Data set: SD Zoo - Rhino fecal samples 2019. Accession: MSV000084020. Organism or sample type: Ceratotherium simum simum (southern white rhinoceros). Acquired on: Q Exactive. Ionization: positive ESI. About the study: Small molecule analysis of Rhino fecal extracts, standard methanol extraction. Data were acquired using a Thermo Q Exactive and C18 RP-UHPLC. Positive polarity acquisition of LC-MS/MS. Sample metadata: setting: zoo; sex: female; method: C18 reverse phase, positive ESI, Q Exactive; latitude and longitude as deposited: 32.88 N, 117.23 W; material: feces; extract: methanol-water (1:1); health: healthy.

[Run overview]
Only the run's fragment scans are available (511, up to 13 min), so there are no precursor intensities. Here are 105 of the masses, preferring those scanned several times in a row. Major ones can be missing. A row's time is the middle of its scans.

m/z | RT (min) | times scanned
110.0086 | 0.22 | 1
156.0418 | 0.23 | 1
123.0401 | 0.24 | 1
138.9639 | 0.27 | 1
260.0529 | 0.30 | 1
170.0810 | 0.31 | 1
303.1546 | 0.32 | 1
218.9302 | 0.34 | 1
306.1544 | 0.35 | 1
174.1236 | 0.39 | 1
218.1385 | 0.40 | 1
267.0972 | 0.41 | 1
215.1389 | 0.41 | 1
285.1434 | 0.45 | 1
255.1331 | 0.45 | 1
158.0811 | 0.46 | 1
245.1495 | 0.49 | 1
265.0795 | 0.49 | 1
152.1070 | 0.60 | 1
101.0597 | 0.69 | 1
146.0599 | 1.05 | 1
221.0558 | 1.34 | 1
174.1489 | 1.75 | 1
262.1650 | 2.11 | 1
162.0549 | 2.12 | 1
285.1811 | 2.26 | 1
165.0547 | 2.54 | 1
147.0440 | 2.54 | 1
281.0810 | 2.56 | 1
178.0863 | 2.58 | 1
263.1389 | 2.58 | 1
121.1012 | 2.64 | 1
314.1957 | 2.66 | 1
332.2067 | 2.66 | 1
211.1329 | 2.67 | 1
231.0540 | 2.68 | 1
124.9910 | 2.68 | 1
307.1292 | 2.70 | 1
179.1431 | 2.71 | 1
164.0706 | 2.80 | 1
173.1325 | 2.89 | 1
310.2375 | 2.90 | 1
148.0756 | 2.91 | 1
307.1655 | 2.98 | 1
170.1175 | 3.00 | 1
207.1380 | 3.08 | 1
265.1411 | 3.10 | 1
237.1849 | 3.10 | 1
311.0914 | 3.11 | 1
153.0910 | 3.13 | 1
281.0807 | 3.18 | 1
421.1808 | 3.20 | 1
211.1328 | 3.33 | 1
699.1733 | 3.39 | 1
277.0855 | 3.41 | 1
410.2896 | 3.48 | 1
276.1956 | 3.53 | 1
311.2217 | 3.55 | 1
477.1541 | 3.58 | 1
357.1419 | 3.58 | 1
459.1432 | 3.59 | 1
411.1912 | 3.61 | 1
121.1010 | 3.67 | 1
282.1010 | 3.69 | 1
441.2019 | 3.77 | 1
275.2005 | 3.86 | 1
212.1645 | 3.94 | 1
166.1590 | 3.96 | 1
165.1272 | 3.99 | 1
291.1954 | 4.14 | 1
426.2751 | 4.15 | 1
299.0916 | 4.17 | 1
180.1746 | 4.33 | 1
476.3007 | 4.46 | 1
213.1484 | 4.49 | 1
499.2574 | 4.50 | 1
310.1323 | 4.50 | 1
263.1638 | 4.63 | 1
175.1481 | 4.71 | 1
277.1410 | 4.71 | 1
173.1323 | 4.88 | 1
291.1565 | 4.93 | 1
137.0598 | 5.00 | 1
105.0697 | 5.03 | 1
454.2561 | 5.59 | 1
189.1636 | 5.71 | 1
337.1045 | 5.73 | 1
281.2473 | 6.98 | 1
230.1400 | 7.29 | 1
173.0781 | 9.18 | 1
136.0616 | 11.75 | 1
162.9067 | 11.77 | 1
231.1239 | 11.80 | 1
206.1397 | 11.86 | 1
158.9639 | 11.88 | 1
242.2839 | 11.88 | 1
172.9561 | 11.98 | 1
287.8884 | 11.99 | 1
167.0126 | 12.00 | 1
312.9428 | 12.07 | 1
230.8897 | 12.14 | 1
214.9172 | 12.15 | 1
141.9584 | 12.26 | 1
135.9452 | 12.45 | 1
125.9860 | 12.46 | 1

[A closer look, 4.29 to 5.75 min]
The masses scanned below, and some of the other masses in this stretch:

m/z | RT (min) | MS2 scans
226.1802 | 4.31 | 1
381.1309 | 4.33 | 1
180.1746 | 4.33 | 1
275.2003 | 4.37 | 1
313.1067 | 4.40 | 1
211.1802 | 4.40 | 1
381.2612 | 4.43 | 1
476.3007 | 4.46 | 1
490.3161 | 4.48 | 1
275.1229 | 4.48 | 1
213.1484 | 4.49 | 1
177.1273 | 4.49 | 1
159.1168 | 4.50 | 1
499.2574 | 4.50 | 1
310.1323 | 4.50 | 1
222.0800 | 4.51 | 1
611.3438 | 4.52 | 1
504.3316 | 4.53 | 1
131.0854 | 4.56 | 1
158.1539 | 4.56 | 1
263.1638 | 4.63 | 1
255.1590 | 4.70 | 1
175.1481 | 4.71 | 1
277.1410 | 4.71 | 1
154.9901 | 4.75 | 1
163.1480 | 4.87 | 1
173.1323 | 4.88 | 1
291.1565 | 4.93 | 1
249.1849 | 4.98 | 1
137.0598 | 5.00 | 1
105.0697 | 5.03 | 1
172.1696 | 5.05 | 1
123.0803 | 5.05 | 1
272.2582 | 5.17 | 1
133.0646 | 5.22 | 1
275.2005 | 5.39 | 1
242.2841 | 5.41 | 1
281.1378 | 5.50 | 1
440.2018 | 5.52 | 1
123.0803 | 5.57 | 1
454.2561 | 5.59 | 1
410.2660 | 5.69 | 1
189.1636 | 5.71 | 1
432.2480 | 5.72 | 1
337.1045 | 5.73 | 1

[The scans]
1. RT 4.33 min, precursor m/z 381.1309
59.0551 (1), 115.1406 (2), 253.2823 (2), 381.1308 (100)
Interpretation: Ion formula probably C20H22NaO6+.

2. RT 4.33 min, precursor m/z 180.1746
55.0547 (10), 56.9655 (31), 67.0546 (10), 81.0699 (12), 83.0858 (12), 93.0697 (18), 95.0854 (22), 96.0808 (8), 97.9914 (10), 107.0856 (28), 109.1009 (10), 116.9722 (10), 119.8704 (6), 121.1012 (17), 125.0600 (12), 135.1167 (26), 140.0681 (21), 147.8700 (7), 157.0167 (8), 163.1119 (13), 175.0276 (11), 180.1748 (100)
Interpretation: Composition C12H22N+; not identified further. Possibly formed in the source. (p = 1.00).
Peak formulas, by exact mass: 55.0547 C4H7+; 67.0546 C5H7+; 81.0699 C6H9+ loss of C6H13N; 83.0858 C6H11+ loss of C6H11N; 93.0697 C7H9+ loss of C5H13N; 95.0854 C7H11+ loss of C5H11N; 96.0808 C6H10N+ loss of C6H12; 107.0856 C8H11+ loss of C4H11N; 109.1009 C8H13+ loss of C4H9N; 121.1012 C9H13+ loss of C3H9N; 135.1167 C10H15+ loss of C2H7N; 180.1748 C12H22N+ (precursor)

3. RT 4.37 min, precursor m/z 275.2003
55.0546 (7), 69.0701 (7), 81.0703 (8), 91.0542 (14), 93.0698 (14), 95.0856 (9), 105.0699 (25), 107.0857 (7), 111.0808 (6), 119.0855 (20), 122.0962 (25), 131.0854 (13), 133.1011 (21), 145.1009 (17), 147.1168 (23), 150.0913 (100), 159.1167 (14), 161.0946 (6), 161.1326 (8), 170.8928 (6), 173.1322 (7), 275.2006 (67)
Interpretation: Composition C18H27O2+; not identified further. (p = 1.00).
Peak formulas, by exact mass: 55.0546 C4H7+; 69.0701 C5H9+; 81.0703 C6H9+; 91.0542 C7H7+; 93.0698 C7H9+; 95.0856 C7H11+; 105.0699 C8H9+; 107.0857 C8H11+; 111.0808 C7H11O+; 119.0855 C9H11+; 131.0854 C10H11+; 133.1011 C10H13+; 145.1009 C11H13+; 147.1168 C11H15+; 159.1167 C12H15+; 161.1326 C12H17+; 173.1322 C13H17+; 275.2006 C18H27O2+ (precursor)

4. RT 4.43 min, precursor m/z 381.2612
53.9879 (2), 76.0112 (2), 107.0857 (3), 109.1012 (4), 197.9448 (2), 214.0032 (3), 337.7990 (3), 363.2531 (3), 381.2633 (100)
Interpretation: Ion formula probably C20H38NaO5+. A better scan would help confirm this.

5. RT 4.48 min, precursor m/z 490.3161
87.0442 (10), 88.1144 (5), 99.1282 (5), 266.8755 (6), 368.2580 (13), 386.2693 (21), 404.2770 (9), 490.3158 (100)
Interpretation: Ion formula probably C28H44NO6+. A better scan would help confirm this. (p = 0.86).
Peak formulas, by exact mass: 87.0442 C4H7O2+; 368.2580 C24H34NO2+; 386.2693 C24H36NO3+; 490.3158 C28H44NO6+ (precursor)

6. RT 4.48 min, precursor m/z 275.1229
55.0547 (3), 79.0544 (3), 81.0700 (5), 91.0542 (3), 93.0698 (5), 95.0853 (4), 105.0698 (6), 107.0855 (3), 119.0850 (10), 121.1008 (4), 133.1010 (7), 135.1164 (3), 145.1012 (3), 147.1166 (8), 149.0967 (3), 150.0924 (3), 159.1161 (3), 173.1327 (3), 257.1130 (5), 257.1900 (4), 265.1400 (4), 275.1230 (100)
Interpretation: Losses from the precursor: H2O to 257.1130. Tentative formulas, best first: C11H19N2O6+, score 0.62; C13H24O2PS+, score 0.11. If right, neutral C11H18N2O6, [M+H]+. If C11H19N2O6+: assigned product ions: 257.1130 C11H17N2O5+, 149.0967 C10H13O+, 135.1164 C10H15+, 133.1010 C10H13+, 121.1008 C9H13+, 119.0850 C9H11+, 107.0855 C8H11+, 105.0698 C8H9+, 95.0853 C7H11+, 93.0698 C7H9+, 91.0542 C7H7+, 81.0700 C6H9+, 79.0544 C6H7+, 55.0547 C4H7+.

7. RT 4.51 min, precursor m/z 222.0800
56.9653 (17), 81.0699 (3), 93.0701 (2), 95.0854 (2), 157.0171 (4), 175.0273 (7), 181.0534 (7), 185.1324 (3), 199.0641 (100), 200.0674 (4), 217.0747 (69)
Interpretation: Likely calcium adduct ion: CaC10H16NO2+. (p = 0.53)

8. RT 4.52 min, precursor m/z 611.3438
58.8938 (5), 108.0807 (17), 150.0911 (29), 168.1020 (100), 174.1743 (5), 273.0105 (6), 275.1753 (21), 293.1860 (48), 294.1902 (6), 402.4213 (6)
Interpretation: Likely formula C33H46N4O7 ([M+H]+, ion C33H47N4O7+). (p = 0.79). Likely class: Tetrapyrroles and derivatives. A better scan would help confirm this.
Peak formulas, by exact mass: 108.0807 C7H10N+; 150.0911 C9H12NO+; 168.1020 C9H14NO2+; 275.1753 C16H23N2O2+; 293.1860 C16H25N2O3+

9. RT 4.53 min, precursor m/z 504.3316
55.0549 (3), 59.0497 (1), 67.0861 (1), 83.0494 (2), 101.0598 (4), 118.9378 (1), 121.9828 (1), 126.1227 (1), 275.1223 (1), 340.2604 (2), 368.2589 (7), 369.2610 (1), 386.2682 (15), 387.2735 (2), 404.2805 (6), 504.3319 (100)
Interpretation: Likely formula C29H45NO6 ([M+H]+, ion C29H46NO6+). (p = 0.76).
Peak formulas, by exact mass: 55.0549 C4H7+; 59.0497 C3H7O+; 83.0494 C5H7O+; 101.0598 C5H9O2+; 368.2589 C24H34NO2+; 386.2682 C24H36NO3+; 404.2805 C24H38NO4+; 504.3319 C29H46NO6+ (precursor)

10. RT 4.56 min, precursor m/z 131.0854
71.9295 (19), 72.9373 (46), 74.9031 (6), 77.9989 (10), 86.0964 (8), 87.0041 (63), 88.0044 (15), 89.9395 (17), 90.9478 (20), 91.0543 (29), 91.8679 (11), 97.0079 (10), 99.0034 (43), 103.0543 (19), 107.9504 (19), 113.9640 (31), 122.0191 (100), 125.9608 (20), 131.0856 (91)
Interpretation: Ion formula probably C10H11+. Much of the strong signal is not assigned to this ion.

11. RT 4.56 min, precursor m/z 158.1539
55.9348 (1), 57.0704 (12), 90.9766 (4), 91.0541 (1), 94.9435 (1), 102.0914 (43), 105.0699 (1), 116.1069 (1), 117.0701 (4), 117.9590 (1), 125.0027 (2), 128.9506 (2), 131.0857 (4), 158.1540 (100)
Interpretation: Likely formula C9H19NO ([M+H]+, ion C9H20NO+). A better scan would help confirm this. (p = 0.92).
Possible structures for C9H19NO [M+H]+ (probability): 3-methyl-N-(2-methylpropyl)butanamide, CC(C)CNC(=O)CC(C)C 0.04; N,N-dibutylformamide, CCCCN(C=O)CCCC 0.04; N-(2-methylpropyl)pentanamide, CCCCC(=O)NCC(C)C 0.04; other 0.88
Peak formulas, by exact mass: 57.0704 C4H9+; 102.0914 C5H12NO+ loss of C4H8; 158.1540 C9H20NO+ (precursor)

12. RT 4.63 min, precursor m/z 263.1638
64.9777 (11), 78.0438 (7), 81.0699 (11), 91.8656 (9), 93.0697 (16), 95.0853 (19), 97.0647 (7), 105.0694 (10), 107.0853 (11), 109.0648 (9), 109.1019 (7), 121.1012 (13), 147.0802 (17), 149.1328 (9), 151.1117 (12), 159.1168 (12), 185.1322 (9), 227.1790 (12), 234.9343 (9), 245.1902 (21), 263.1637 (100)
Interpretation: Ion formula probably C16H23O3+. (p = 0.88).
Possible structures for C16H22O3 [M+H]+ (probability): C=C1CCCC2(C)CC3(OC)OC(=O)C(C)=C3CC12 0.10; C=CC1(C)CC2(OC)OC(=O)C(C)=C2CC1C(=C)C 0.05; CC(=O)OC1C2C(CC1(C)C)C1C3C(=O)CC2(C)C31 0.04; other 0.81
Peak formulas, by exact mass: 81.0699 C6H9+; 93.0697 C7H9+; 95.0853 C7H11+; 97.0647 C6H9O+; 105.0694 C8H9+; 107.0853 C8H11+; 109.0648 C7H9O+; 109.1019 C8H13+; 121.1012 C9H13+; 147.0802 C10H11O+; 149.1328 C11H17+; 151.1117 C10H15O+; 159.1168 C12H15+; 185.1322 C14H17+ loss of C2H6O3; 263.1637 C16H23O3+ (precursor)

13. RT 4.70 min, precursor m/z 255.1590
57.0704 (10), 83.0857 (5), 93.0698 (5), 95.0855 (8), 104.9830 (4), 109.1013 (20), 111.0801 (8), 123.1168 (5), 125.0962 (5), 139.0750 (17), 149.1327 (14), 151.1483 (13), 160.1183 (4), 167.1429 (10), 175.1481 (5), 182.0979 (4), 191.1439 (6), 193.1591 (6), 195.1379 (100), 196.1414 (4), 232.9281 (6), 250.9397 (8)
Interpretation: Likely formula C14H22O4 ([M+H]+, ion C14H23O4+). (p = 0.89).
Peak formulas, by exact mass: 57.0704 C4H9+; 83.0857 C6H11+; 93.0698 C7H9+; 95.0855 C7H11+; 109.1013 C8H13+; 111.0801 C7H11O+; 123.1168 C9H15+; 125.0962 C8H13O+; 139.0750 C8H11O2+; 149.1327 C11H17+; 151.1483 C11H19+; 167.1429 C11H19O+ loss of C3H4O3; 175.1481 C13H19+ loss of CH4O4; 191.1439 C13H19O+ loss of CH2O2 + H2O; 193.1591 C13H21O+ loss of CH2O3; 195.1379 C12H19O2+ loss of C2H4O2

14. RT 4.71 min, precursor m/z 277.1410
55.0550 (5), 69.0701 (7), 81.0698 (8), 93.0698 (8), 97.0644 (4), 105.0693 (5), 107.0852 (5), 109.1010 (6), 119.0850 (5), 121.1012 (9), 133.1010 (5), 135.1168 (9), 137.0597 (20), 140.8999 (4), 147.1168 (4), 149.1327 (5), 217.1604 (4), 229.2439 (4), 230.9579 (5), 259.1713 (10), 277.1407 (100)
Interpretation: Appears at about the same time as scan 13, and together they fit one molecule, C14H22O4, as [M+H]+ there and [M+Na]+ here. That would make the ion C14H22NaO4+.
Peak formulas, by exact mass: 55.0550 C4H7+; 69.0701 C5H9+; 81.0698 C6H9+; 93.0698 C7H9+; 97.0644 C6H9O+; 105.0693 C8H9+; 107.0852 C8H11+; 109.1010 C8H13+; 119.0850 C9H11+; 121.1012 C9H13+; 133.1010 C10H13+; 135.1168 C10H15+; 137.0597 C8H9O2+; 147.1168 C11H15+; 149.1327 C11H17+; 277.1407 C14H22NaO4+ (precursor)

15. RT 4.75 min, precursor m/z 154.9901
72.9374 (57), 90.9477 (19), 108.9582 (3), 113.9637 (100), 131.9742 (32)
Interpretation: Reads as inorganic or metal-containing ion. (p = 0.80)

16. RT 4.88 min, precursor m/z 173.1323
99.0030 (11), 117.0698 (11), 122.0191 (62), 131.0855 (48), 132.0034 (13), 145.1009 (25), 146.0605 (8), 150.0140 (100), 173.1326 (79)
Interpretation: Composition C13H17+; not identified further. Much of the strong signal is not assigned to this ion.

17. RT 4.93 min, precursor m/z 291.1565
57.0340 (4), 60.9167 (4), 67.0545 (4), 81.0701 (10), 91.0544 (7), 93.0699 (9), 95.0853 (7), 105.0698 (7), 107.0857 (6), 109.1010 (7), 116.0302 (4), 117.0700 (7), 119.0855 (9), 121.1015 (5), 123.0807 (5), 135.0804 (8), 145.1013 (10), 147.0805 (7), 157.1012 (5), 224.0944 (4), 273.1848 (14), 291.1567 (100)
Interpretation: Likely formula C15H24O4 ([M+Na]+, ion C15H24NaO4+). (p = 0.73).
Peak formulas, by exact mass: 57.0340 C3H5O+; 67.0545 C5H7+; 81.0701 C6H9+; 91.0544 C7H7+; 93.0699 C7H9+; 95.0853 C7H11+; 105.0698 C8H9+; 107.0857 C8H11+; 109.1010 C8H13+; 117.0700 C9H9+; 119.0855 C9H11+; 121.1015 C9H13+; 123.0807 C8H11O+; 135.0804 C9H11O+; 145.1013 C11H13+; 147.0805 C10H11O+; 157.1012 C12H13+; 291.1567 C15H24NaO4+ (precursor)

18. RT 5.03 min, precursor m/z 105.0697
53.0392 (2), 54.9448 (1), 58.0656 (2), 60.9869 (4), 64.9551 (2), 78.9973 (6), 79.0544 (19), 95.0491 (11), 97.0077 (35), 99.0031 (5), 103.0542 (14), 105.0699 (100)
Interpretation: Composition C8H9+; not identified further.

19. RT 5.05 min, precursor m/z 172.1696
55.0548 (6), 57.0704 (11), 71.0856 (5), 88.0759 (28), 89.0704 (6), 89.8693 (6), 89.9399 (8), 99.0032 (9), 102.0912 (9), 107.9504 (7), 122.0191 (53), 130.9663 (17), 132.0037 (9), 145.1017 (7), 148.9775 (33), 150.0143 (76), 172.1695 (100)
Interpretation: Likely formula C10H21NO ([M+H]+, ion C10H22NO+). Much of the strong signal is not assigned to this ion.

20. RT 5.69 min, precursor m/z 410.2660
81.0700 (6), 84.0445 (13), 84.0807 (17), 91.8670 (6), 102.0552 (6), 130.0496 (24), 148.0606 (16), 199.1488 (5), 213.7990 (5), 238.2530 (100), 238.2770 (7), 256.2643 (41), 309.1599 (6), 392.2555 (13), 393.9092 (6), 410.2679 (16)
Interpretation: Composition C19H41NO6P+; not identified further. (p = 0.99). Likely class: Glycerophospholipids.
Peak formulas, by exact mass: 81.0700 C6H9+; 84.0445 C4H6NO+; 84.0807 C5H10N+; 102.0552 C4H8NO2+; 130.0496 C5H8NO3+; 199.1488 C15H19+; 238.2530 C16H32N+; 256.2643 C16H34NO+; 392.2555 C19H39NO5P+ loss of H2O; 410.2679 C19H41NO6P+ (precursor)

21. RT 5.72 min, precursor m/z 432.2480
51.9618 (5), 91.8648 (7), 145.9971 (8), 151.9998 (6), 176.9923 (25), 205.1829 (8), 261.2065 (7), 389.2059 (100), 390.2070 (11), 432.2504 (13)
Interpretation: Probably LPE O-14:1, C19H40NO6P, as [M+Na]+. (p = 0.86).
Peak formulas, by exact mass: 145.9971 C2H6NNaO3P+; 176.9923 C3H7NaO5P+; 389.2059 C17H35NaO6P+ loss of C2H5N; 432.2504 C19H40NNaO6P+ (precursor)

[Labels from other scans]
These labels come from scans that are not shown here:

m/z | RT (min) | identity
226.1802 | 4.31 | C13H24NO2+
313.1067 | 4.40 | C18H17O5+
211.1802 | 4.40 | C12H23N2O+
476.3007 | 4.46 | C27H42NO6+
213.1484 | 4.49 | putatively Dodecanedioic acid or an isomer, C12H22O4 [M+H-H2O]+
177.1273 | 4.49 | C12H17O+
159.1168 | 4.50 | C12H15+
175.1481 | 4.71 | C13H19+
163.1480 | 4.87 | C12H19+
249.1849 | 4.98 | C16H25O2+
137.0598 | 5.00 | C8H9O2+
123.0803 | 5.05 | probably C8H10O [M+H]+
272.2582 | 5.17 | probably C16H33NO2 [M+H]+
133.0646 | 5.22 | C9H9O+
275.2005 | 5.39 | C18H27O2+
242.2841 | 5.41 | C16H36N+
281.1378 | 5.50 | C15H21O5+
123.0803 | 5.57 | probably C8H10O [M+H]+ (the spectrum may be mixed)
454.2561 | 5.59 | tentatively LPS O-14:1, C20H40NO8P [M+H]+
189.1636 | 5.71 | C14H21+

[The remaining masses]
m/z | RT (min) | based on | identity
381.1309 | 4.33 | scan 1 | tentatively C20H22NaO6+
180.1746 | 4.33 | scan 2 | C12H22N+
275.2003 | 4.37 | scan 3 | C18H27O2+
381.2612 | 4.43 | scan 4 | tentatively C20H38NaO5+
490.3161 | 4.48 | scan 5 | tentatively C28H44NO6+
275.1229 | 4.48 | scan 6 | unassigned
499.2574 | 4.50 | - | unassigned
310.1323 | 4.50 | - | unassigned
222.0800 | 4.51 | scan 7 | probably a calcium adduct ion
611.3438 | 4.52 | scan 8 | probably C33H46N4O7 [M+H]+
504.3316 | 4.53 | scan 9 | probably C29H45NO6 [M+H]+
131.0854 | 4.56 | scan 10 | tentatively C10H11+ (the spectrum may be mixed)
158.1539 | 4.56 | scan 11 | probably C9H19NO [M+H]+
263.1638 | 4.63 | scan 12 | tentatively C16H23O3+
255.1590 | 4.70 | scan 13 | probably C14H22O4 [M+H]+
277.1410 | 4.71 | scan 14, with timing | probably [M+Na]+ of the molecule that gives 255.1590 (C14H22O4)
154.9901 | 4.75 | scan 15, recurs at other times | probably an inorganic or metal-containing ion (perhaps background, or a peak's tail)
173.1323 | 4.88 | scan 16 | probably C13H17+ (the spectrum may be mixed)
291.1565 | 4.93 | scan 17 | probably C15H24O4 [M+Na]+
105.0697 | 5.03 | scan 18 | probably C8H9+
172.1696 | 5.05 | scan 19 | probably C10H21NO [M+H]+ (the spectrum may be mixed)
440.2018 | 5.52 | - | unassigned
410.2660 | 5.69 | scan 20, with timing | probably [M+H]+ of the molecule that gives 432.2480 (likely LPE O-14:1)
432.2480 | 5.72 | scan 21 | likely LPE O-14:1, C19H40NO6P [M+Na]+
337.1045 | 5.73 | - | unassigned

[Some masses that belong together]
- At 4.70 min, 2 masses probably come from one molecule, C14H22O4: 255.1590 [M+H]+ and 277.1410 [M+Na]+.
- At 5.72 min, 2 masses probably come from one molecule, likely LPE O-14:1 (C19H40NO6P): 432.2480 [M+Na]+ and 410.2660 [M+H]+.